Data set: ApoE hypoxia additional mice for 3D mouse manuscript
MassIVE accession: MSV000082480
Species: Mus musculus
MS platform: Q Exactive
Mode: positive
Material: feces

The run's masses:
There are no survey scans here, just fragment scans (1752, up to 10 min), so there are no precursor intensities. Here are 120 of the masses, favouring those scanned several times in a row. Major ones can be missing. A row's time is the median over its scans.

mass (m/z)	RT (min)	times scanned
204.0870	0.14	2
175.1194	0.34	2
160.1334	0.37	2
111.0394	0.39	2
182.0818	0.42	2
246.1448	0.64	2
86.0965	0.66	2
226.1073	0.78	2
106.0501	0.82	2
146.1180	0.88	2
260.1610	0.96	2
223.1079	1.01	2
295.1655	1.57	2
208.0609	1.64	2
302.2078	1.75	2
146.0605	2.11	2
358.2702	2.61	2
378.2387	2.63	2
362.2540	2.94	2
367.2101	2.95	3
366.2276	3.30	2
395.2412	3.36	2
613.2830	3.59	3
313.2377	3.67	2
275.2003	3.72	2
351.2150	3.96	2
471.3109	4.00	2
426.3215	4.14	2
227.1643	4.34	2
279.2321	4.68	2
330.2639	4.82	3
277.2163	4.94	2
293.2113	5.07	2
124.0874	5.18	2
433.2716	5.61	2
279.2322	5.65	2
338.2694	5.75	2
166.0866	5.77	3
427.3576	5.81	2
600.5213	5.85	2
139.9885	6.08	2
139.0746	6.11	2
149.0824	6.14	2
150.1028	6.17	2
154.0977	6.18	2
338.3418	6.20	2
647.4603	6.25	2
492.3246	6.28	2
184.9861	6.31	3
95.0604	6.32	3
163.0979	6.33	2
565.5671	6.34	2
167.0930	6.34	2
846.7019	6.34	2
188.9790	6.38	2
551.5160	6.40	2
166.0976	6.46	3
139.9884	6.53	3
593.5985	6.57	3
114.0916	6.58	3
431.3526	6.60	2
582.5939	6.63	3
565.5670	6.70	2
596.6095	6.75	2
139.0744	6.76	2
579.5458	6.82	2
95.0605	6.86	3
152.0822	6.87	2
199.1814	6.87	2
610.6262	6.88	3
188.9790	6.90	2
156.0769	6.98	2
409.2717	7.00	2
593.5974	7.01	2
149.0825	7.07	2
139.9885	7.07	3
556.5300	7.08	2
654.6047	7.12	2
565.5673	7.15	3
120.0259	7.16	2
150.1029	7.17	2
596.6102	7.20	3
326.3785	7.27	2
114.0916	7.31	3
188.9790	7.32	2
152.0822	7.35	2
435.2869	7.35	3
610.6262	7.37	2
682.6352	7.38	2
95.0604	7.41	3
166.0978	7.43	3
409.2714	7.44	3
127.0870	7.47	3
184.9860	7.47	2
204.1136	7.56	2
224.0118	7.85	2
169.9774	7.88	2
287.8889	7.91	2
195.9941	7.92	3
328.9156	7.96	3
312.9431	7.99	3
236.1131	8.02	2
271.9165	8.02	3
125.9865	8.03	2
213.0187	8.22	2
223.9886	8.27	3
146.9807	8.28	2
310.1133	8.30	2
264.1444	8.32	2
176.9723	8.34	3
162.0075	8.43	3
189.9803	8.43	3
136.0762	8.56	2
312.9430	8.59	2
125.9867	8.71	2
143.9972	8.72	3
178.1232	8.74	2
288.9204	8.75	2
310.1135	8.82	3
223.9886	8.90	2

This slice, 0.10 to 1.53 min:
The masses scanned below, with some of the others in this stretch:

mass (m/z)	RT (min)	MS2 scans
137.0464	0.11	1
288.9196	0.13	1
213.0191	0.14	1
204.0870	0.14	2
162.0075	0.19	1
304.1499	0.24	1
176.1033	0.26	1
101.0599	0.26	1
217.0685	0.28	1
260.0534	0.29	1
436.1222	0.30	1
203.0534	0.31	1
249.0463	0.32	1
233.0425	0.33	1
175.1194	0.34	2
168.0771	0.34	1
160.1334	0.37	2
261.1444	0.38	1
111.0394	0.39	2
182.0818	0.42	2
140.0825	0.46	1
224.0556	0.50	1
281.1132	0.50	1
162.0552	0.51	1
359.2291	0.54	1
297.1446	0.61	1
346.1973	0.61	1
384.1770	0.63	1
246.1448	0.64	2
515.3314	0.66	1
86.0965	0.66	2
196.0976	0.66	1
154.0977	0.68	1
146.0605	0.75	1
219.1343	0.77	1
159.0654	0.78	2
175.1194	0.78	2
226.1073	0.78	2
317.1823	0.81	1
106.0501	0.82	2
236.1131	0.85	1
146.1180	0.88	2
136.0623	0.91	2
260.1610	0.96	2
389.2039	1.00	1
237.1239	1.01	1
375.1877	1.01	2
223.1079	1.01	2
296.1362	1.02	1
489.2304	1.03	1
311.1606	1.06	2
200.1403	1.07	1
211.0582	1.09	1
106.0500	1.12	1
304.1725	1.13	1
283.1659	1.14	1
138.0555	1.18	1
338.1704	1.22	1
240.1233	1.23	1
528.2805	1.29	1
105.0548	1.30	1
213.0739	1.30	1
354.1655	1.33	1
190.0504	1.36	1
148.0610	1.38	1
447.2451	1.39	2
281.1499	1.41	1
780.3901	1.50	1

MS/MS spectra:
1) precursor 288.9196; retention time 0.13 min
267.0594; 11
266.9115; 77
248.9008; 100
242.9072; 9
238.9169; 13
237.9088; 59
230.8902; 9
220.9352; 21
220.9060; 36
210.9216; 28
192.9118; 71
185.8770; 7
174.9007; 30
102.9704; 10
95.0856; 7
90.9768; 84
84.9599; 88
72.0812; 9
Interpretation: Likely inorganic or metal-containing ion.

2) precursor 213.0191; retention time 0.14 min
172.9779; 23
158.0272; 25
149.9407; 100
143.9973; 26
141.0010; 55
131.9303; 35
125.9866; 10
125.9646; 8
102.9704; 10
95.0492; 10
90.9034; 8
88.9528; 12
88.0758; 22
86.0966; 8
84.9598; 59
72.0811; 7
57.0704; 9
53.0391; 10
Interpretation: Likely inorganic or metal-containing ion.

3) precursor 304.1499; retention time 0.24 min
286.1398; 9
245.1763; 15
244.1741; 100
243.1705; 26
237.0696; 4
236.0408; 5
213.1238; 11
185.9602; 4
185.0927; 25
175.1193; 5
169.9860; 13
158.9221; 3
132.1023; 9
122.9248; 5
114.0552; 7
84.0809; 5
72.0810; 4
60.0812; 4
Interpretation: Small ions: 132.1023 C6H14NO2+, 114.0552 C5H8NO2+.

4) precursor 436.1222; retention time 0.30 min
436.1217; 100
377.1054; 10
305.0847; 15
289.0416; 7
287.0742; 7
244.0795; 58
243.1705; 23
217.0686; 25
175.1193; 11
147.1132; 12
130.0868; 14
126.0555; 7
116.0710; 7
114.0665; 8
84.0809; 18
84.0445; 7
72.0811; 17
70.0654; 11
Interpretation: Small ions: 147.1132 C6H15N2O2+, 130.0868 C6H12NO2+, 126.0555 C6H8NO2+, 116.0710 C5H10NO2+, 114.0665 C4H8N3O+, 84.0809 C5H10N+, 84.0445 C4H6NO+, 72.0811 C4H10N+, 70.0654 C4H8N+. Often a marker: 84.0809 (lysine or pipecolate immonium), 70.0654 (proline immonium); isomers are possible.

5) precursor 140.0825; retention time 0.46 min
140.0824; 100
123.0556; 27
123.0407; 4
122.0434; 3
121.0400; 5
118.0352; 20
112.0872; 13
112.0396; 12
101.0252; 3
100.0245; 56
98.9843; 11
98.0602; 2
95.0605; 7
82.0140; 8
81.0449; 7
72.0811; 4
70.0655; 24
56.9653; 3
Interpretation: Ion C6H10N3O+, likely [M+H]+ of C6H9N3O; structure open.

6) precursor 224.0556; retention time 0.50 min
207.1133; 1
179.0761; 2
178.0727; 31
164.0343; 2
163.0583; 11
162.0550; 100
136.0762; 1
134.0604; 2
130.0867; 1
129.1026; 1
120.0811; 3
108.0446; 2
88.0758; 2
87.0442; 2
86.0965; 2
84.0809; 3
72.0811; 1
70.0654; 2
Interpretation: Ion C10H10NO5+, likely [M+H]+ of C10H9NO5; structure open.
Annotated peaks: 162.0550: C9H8NO2+ (loss of CH2O3)
Chance of each structure for C10H9NO5 [M+H]+: 2,3-dihydro-3,5-dihydroxy-2-oxo-3-indoleacetic acid, O=C(O)CC1(O)C(=O)Nc2ccc(O)cc21: 0.40; CC1(OC(=O)O)CC2=CC(=O)C(=O)C=C2N1: 0.05; 4,6-dihydroxy-2-oxo-1,3-dihydroquinoline-4-carboxylic acid, O=C1CC(O)(C(=O)O)c2cc(O)ccc2N1: 0.04; something else: 0.51

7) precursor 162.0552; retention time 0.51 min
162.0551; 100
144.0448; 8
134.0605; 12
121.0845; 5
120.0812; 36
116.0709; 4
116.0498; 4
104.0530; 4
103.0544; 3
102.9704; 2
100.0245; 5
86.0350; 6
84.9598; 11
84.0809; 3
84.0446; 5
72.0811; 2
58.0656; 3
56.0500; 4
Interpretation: The ion is C9H8NO2+. Possibly formed in the source.

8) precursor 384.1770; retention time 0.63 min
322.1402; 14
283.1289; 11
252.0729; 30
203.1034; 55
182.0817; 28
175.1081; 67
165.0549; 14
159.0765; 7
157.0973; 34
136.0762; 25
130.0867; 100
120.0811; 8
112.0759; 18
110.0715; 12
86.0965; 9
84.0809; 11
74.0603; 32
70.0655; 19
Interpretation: [M+H]+ of C17H25N3O7; probably Thr-Thr-Tyr, CC(O)C(N)C(=O)NC(C(=O)NC(Cc1ccc(O)cc1)C(=O)O)C(C)O or a near isomer.
Annotated peaks: 322.1402: C15H20N3O5+ (loss of C2H6O2); 283.1289: C13H19N2O5+; 203.1034: C8H15N2O4+; 182.0817: C9H12NO3+; 175.1081: C7H15N2O3+; 165.0549: C9H9O3+; 159.0765: C6H11N2O3+; 157.0973: C7H13N2O2+; 136.0762: C8H10NO+; 130.0867: C6H12NO2+; 120.0811: C8H10N+; 112.0759: C6H10NO+; 110.0715: C5H8N3+; 86.0965: C5H12N+; 84.0809: C5H10N+; 74.0603: C3H8NO+; 70.0655: C4H8N+

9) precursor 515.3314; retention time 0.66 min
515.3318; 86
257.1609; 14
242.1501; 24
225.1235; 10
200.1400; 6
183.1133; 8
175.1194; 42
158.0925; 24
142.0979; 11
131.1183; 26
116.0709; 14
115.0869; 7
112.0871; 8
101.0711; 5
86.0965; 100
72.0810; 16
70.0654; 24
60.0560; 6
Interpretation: Best ion formula, uncertain: C22H43N8O6+.
Annotated peaks: 515.3318: C22H43N8O6+ precursor; 257.1609: C11H21N4O3+; 242.1501: C11H20N3O3+; 225.1235: C11H17N2O3+; 200.1400: C9H18N3O2+; 183.1133: C9H15N2O2+; 175.1194: C6H15N4O2+; 158.0925: C6H12N3O2+; 142.0979: C6H12N3O+; 131.1183: C6H15N2O+; 116.0709: C5H10NO2+; 115.0869: C5H11N2O+; 112.0871: C5H10N3+; 101.0711: C4H9N2O+; 86.0965: C5H12N+; 72.0810: C4H10N+; 70.0654: C4H8N+

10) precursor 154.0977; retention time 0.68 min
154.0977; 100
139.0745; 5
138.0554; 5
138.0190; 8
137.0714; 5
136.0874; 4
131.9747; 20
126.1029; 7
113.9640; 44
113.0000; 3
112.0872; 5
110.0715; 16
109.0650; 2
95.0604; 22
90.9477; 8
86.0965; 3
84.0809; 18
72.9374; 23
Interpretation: Ion C7H12N3O+, likely [M+H]+ of C7H11N3O; structure open.

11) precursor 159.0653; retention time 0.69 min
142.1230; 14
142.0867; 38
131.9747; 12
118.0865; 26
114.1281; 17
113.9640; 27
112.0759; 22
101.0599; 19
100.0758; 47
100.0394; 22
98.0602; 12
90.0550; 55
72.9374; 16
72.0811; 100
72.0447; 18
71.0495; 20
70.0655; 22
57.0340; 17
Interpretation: Small ions: 101.0599 C5H9O2+, 100.0394 C4H6NO2+, 98.0602 C5H8NO+, 90.0550 C3H8NO2+, 71.0495 C4H7O+, 57.0340 C3H5O+.

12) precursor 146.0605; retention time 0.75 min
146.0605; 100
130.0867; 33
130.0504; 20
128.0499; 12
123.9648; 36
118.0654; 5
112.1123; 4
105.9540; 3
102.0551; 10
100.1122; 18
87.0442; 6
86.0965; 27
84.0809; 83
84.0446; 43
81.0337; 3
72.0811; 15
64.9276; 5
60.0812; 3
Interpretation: Best ion formula, uncertain: C9H8NO+. The call may need more than this one scan. Much of the strong signal is not assigned to this ion.

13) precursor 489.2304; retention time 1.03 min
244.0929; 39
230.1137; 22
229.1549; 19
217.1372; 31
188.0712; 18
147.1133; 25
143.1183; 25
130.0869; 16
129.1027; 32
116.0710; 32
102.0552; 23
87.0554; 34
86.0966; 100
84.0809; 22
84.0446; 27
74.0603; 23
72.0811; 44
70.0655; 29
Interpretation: [M+H]+ of C19H32N6O9; a weak lead is CCC(C)C(NC(=O)C(CC(N)=O)NC(=O)C(CCC(=O)O)NC(=O)C(N)CC(N)=O)C(=O)O or something close to it.
Annotated peaks: 244.0929: C9H14N3O5+; 230.1137: C9H16N3O4+; 229.1549: C11H21N2O3+; 188.0712: C11H10NO2+; 147.1133: C6H15N2O2+; 143.1183: C7H15N2O+; 130.0869: C6H12NO2+; 129.1027: C6H13N2O+; 116.0710: C5H10NO2+; 102.0552: C4H8NO2+; 87.0554: C3H7N2O+; 86.0966: C5H12N+; 84.0809: C5H10N+; 84.0446: C4H6NO+; 74.0603: C3H8NO+; 72.0811: C4H10N+; 70.0655: C4H8N+
Chance of each structure for C19H32N6O9 [M+H]+: CCC(C)C(NC(=O)C(CC(N)=O)NC(=O)C(CCC(=O)O)NC(=O)C(N)CC(N)=O)C(=O)O: 0.19; CC(C)CC(NC(=O)C(CC(N)=O)NC(=O)C(CCC(=O)O)NC(=O)C(N)CC(N)=O)C(=O)O (in silico): 0.05; something else: 0.76

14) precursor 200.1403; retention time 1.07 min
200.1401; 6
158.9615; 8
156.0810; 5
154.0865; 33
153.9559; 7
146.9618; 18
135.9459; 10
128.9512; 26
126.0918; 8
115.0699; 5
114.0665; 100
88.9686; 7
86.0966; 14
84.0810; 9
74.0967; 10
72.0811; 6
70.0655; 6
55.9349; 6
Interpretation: Best ion formula, uncertain: C9H18N3O2+. Possibly formed in the source.
Annotated peaks: 200.1401: C9H18N3O2+ precursor; 154.0865: C8H12NO2+ (loss of CH6N2); 126.0918: C7H12NO+ (loss of C2H6N2O); 114.0665: C4H8N3O+ (loss of C5H10O); 86.0966: C5H12N+; 84.0810: C5H10N+; 74.0967: C4H12N+; 72.0811: C4H10N+; 70.0655: C4H8N+

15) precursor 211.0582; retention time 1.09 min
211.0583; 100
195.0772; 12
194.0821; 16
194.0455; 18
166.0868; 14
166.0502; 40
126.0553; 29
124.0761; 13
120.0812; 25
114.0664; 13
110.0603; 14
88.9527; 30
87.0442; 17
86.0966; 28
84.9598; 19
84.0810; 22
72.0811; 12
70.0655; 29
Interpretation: Small ions: 114.0664 C4H8N3O+, 87.0442 C4H7O2+.

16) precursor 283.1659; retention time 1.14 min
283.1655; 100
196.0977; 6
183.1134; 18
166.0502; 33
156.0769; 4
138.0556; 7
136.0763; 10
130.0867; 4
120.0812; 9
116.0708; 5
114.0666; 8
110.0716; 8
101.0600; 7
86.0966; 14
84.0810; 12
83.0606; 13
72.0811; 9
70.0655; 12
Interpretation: Best ion formula, uncertain: C14H23N2O4+.
Annotated peaks: 283.1655: C14H23N2O4+ precursor; 196.0977: C10H14NO3+ (loss of C4H9NO); 183.1134: C9H15N2O2+; 166.0502: C8H8NO3+; 138.0556: C7H8NO2+; 136.0763: C8H10NO+; 130.0867: C6H12NO2+; 120.0812: C8H10N+; 116.0708: C5H10NO2+; 101.0600: C5H9O2+; 86.0966: C5H12N+; 84.0810: C5H10N+; 83.0606: C4H7N2+; 72.0811: C4H10N+; 70.0655: C4H8N+

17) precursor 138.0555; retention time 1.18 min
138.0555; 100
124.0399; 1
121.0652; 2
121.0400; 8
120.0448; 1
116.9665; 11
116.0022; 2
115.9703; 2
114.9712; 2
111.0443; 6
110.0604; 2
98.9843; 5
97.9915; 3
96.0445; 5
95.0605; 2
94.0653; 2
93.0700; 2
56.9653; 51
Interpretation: The ion is C7H8NO2+.

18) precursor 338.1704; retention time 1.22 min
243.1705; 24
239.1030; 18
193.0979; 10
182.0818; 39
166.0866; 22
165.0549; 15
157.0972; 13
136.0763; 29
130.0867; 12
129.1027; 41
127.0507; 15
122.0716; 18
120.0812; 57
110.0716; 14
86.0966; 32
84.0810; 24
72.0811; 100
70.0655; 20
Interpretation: [M+H]+ of C16H23N3O5; a weak lead is Val-Gly-Tyr, CC(C)C(N)C(=O)NCC(=O)NC(Cc1ccc(O)cc1)C(=O)O or something close to it.
Annotated peaks: 239.1030: C11H15N2O4+ (loss of C5H9NO); 193.0979: C10H13N2O2+; 182.0818: C9H12NO3+; 166.0866: C9H12NO2+; 165.0549: C9H9O3+; 157.0972: C7H13N2O2+; 136.0763: C8H10NO+; 130.0867: C6H12NO2+; 129.1027: C6H13N2O+; 127.0507: C5H7N2O2+; 122.0716: C6H8N3+; 120.0812: C8H10N+; 110.0716: C5H8N3+; 86.0966: C5H12N+; 84.0810: C5H10N+; 72.0811: C4H10N+; 70.0655: C4H8N+
Chance of each structure for C16H23N3O5 [M+H]+: Val-Gly-Tyr, CC(C)C(N)C(=O)NCC(=O)NC(Cc1ccc(O)cc1)C(=O)O: 0.34; Gly-Val-Tyr, CC(C)C(NC(=O)CN)C(=O)NC(Cc1ccc(O)cc1)C(=O)O: 0.08; something else: 0.58

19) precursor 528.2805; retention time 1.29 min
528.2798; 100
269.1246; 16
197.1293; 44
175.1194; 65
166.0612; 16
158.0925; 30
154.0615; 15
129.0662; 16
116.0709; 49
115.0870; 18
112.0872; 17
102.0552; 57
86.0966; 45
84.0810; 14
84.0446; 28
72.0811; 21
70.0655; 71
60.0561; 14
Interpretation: Small ions: 158.0925 C6H12N3O2+, 154.0615 C6H8N3O2+, 129.0662 C5H9N2O2+, 116.0709 C5H10NO2+, 115.0870 C5H11N2O+, 112.0872 C5H10N3+, 102.0552 C4H8NO2+, 86.0966 C5H12N+, 84.0810 C5H10N+, 84.0446 C4H6NO+, 72.0811 C4H10N+, 70.0655 C4H8N+. Often a marker: 86.0966 (leucine or isoleucine immonium), 84.0810 (lysine or pipecolate immonium), 84.0446 (glutamate or glutamine fragment); isomers are possible.

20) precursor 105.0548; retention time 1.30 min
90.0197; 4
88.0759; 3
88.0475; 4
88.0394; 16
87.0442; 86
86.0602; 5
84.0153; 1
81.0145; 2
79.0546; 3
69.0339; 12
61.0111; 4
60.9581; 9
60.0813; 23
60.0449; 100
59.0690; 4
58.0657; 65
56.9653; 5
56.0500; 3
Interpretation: Ion C4H9O3+, likely [M+H]+ of C4H8O3; structure open.

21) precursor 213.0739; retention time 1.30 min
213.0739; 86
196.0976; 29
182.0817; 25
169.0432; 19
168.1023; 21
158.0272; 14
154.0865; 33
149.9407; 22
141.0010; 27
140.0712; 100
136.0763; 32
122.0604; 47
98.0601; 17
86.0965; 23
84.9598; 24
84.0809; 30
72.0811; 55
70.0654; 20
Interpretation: Small ions: 140.0712 C7H10NO2+, 136.0763 C8H10NO+, 122.0604 C7H8NO+, 70.0654 C4H8N+. Often a marker: 136.0763 (tyrosine immonium), 70.0654 (proline immonium); isomers are possible.

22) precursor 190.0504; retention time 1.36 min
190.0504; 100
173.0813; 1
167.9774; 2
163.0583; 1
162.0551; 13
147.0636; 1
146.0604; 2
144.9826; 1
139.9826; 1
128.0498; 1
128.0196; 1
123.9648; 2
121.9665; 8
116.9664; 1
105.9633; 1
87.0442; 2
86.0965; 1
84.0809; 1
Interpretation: Best ion formula, uncertain: C10H8NO3+. This scan alone may not settle the call.

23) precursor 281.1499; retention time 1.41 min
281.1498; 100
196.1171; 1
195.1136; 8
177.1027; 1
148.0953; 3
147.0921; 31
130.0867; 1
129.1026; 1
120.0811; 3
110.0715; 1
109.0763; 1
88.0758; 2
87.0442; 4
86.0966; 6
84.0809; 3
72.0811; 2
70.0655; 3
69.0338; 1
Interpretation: Best ion formula, uncertain: C14H21N2O4+.
Annotated peaks: 281.1498: C14H21N2O4+ precursor; 195.1136: C10H15N2O2+ (loss of C4H6O2); 147.0921: C9H11N2+; 130.0867: C6H12NO2+; 129.1026: C6H13N2O+; 120.0811: C8H10N+; 88.0758: C4H10NO+; 87.0442: C4H7O2+; 86.0966: C5H12N+; 84.0809: C5H10N+; 72.0811: C4H10N+; 70.0655: C4H8N+

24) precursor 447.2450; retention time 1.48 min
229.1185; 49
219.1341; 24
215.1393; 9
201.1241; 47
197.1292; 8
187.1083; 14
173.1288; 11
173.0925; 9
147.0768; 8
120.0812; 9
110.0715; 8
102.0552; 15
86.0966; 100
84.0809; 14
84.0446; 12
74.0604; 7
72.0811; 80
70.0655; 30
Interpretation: Ion C19H35N4O8+, likely [M+H]+ of C19H34N4O8; structure open.
Annotated peaks: 229.1185: C10H17N2O4+; 219.1341: C9H19N2O4+; 215.1393: C10H19N2O3+; 201.1241: C9H17N2O3+; 197.1292: C10H17N2O2+; 187.1083: C8H15N2O3+; 173.1288: C8H17N2O2+; 173.0925: C7H13N2O3+; 147.0768: C5H11N2O3+; 120.0812: C8H10N+; 110.0715: C5H8N3+; 102.0552: C4H8NO2+; 86.0966: C5H12N+; 84.0809: C5H10N+; 84.0446: C4H6NO+; 74.0604: C3H8NO+; 72.0811: C4H10N+; 70.0655: C4H8N+

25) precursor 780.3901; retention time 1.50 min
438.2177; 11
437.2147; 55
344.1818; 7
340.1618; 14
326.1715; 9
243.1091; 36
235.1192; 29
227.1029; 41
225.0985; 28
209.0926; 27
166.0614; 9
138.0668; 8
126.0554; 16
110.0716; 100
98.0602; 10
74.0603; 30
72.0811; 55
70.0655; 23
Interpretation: Best ion formula, uncertain: C34H54N9O12+.
Annotated peaks: 344.1818: C15H26N3O6+; 326.1715: C15H24N3O5+; 243.1091: C9H15N4O4+; 235.1192: C11H15N4O2+; 227.1029: C10H15N2O4+; 225.0985: C9H13N4O3+; 209.0926: C10H13N2O3+; 166.0614: C7H8N3O2+; 138.0668: C6H8N3O+; 126.0554: C6H8NO2+; 110.0716: C5H8N3+; 98.0602: C5H8NO+; 74.0603: C3H8NO+; 72.0811: C4H10N+; 70.0655: C4H8N+
Chance of each structure for C34H53N9O12 [M+H]+: CC(=O)NC(C(=O)NC(C(=O)NC(C(=O)N1CCCC1C(=O)N1CCCC1C(=O)NC(Cc1cnc[nH]1)C(=O)NC(CO)C(=O)O)C(C)C)C(C)O)C(C)O (in silico): 0.16; something else: 0.84

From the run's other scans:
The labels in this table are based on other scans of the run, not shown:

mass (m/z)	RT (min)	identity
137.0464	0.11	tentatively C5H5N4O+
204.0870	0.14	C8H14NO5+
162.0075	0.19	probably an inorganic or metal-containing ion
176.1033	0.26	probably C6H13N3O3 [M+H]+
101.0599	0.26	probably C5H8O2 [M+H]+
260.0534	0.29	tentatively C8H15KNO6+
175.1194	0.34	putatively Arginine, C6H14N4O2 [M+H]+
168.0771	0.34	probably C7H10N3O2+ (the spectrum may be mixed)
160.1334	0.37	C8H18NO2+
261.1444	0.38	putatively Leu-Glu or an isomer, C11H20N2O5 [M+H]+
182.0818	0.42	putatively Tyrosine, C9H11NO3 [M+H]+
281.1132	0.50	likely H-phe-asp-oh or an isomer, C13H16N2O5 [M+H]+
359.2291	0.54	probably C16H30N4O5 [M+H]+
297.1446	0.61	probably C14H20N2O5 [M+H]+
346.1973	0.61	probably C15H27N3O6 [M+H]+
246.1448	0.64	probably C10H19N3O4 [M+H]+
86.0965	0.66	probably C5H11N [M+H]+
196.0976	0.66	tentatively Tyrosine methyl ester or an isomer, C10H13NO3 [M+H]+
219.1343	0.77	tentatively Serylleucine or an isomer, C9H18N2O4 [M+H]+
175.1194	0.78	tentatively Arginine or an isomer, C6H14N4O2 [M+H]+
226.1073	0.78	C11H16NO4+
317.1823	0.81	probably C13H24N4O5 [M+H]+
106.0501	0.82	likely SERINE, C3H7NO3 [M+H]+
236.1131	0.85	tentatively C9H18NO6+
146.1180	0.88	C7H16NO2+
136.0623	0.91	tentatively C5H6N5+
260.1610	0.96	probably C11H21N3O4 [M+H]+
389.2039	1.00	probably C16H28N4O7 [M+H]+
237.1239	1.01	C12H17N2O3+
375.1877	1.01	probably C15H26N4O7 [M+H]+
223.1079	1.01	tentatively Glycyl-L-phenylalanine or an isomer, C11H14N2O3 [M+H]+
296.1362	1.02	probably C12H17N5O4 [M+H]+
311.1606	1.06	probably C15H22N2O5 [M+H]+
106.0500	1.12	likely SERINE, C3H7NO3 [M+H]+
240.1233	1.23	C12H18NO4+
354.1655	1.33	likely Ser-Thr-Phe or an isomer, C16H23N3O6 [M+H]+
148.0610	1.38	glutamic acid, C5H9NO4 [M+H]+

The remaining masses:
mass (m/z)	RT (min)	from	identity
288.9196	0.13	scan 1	probably an inorganic or metal-containing ion
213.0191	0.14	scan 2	probably an inorganic or metal-containing ion
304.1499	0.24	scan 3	not assigned
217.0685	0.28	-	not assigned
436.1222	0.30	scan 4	not assigned
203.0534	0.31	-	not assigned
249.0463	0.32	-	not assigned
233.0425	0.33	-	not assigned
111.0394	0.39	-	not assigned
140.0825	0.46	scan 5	probably C6H9N3O [M+H]+
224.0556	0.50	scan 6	probably C10H9NO5 [M+H]+
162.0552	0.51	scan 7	probably C9H8NO2+
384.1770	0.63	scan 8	likely Thr-Thr-Tyr or an isomer, C17H25N3O7 [M+H]+
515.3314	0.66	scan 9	tentatively C22H43N8O6+
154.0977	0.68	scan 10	probably C7H11N3O [M+H]+
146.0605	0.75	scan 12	tentatively C9H8NO+ (the spectrum may be mixed)
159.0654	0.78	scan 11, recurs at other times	not assigned (perhaps background, or a peak's tail)
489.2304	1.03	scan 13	tentatively CCC(C)C(NC(=O)C(CC(N)=O)NC(=O)C(CCC(=O)O)NC(=O)C(N)CC(N)=O)C(=O)O or an isomer, C19H32N6O9 [M+H]+
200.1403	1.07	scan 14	tentatively C9H18N3O2+
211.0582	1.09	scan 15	not assigned
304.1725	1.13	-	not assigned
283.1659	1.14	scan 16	tentatively C14H23N2O4+
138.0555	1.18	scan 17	probably C7H8NO2+
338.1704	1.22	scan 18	tentatively Val-Gly-Tyr or an isomer, C16H23N3O5 [M+H]+
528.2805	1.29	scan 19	not assigned
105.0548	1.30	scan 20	probably C4H8O3 [M+H]+
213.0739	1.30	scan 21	not assigned
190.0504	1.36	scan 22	tentatively C10H8NO3+
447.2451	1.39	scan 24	probably C19H34N4O8 [M+H]+
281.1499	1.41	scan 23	tentatively C14H21N2O4+
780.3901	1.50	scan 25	tentatively C34H54N9O12+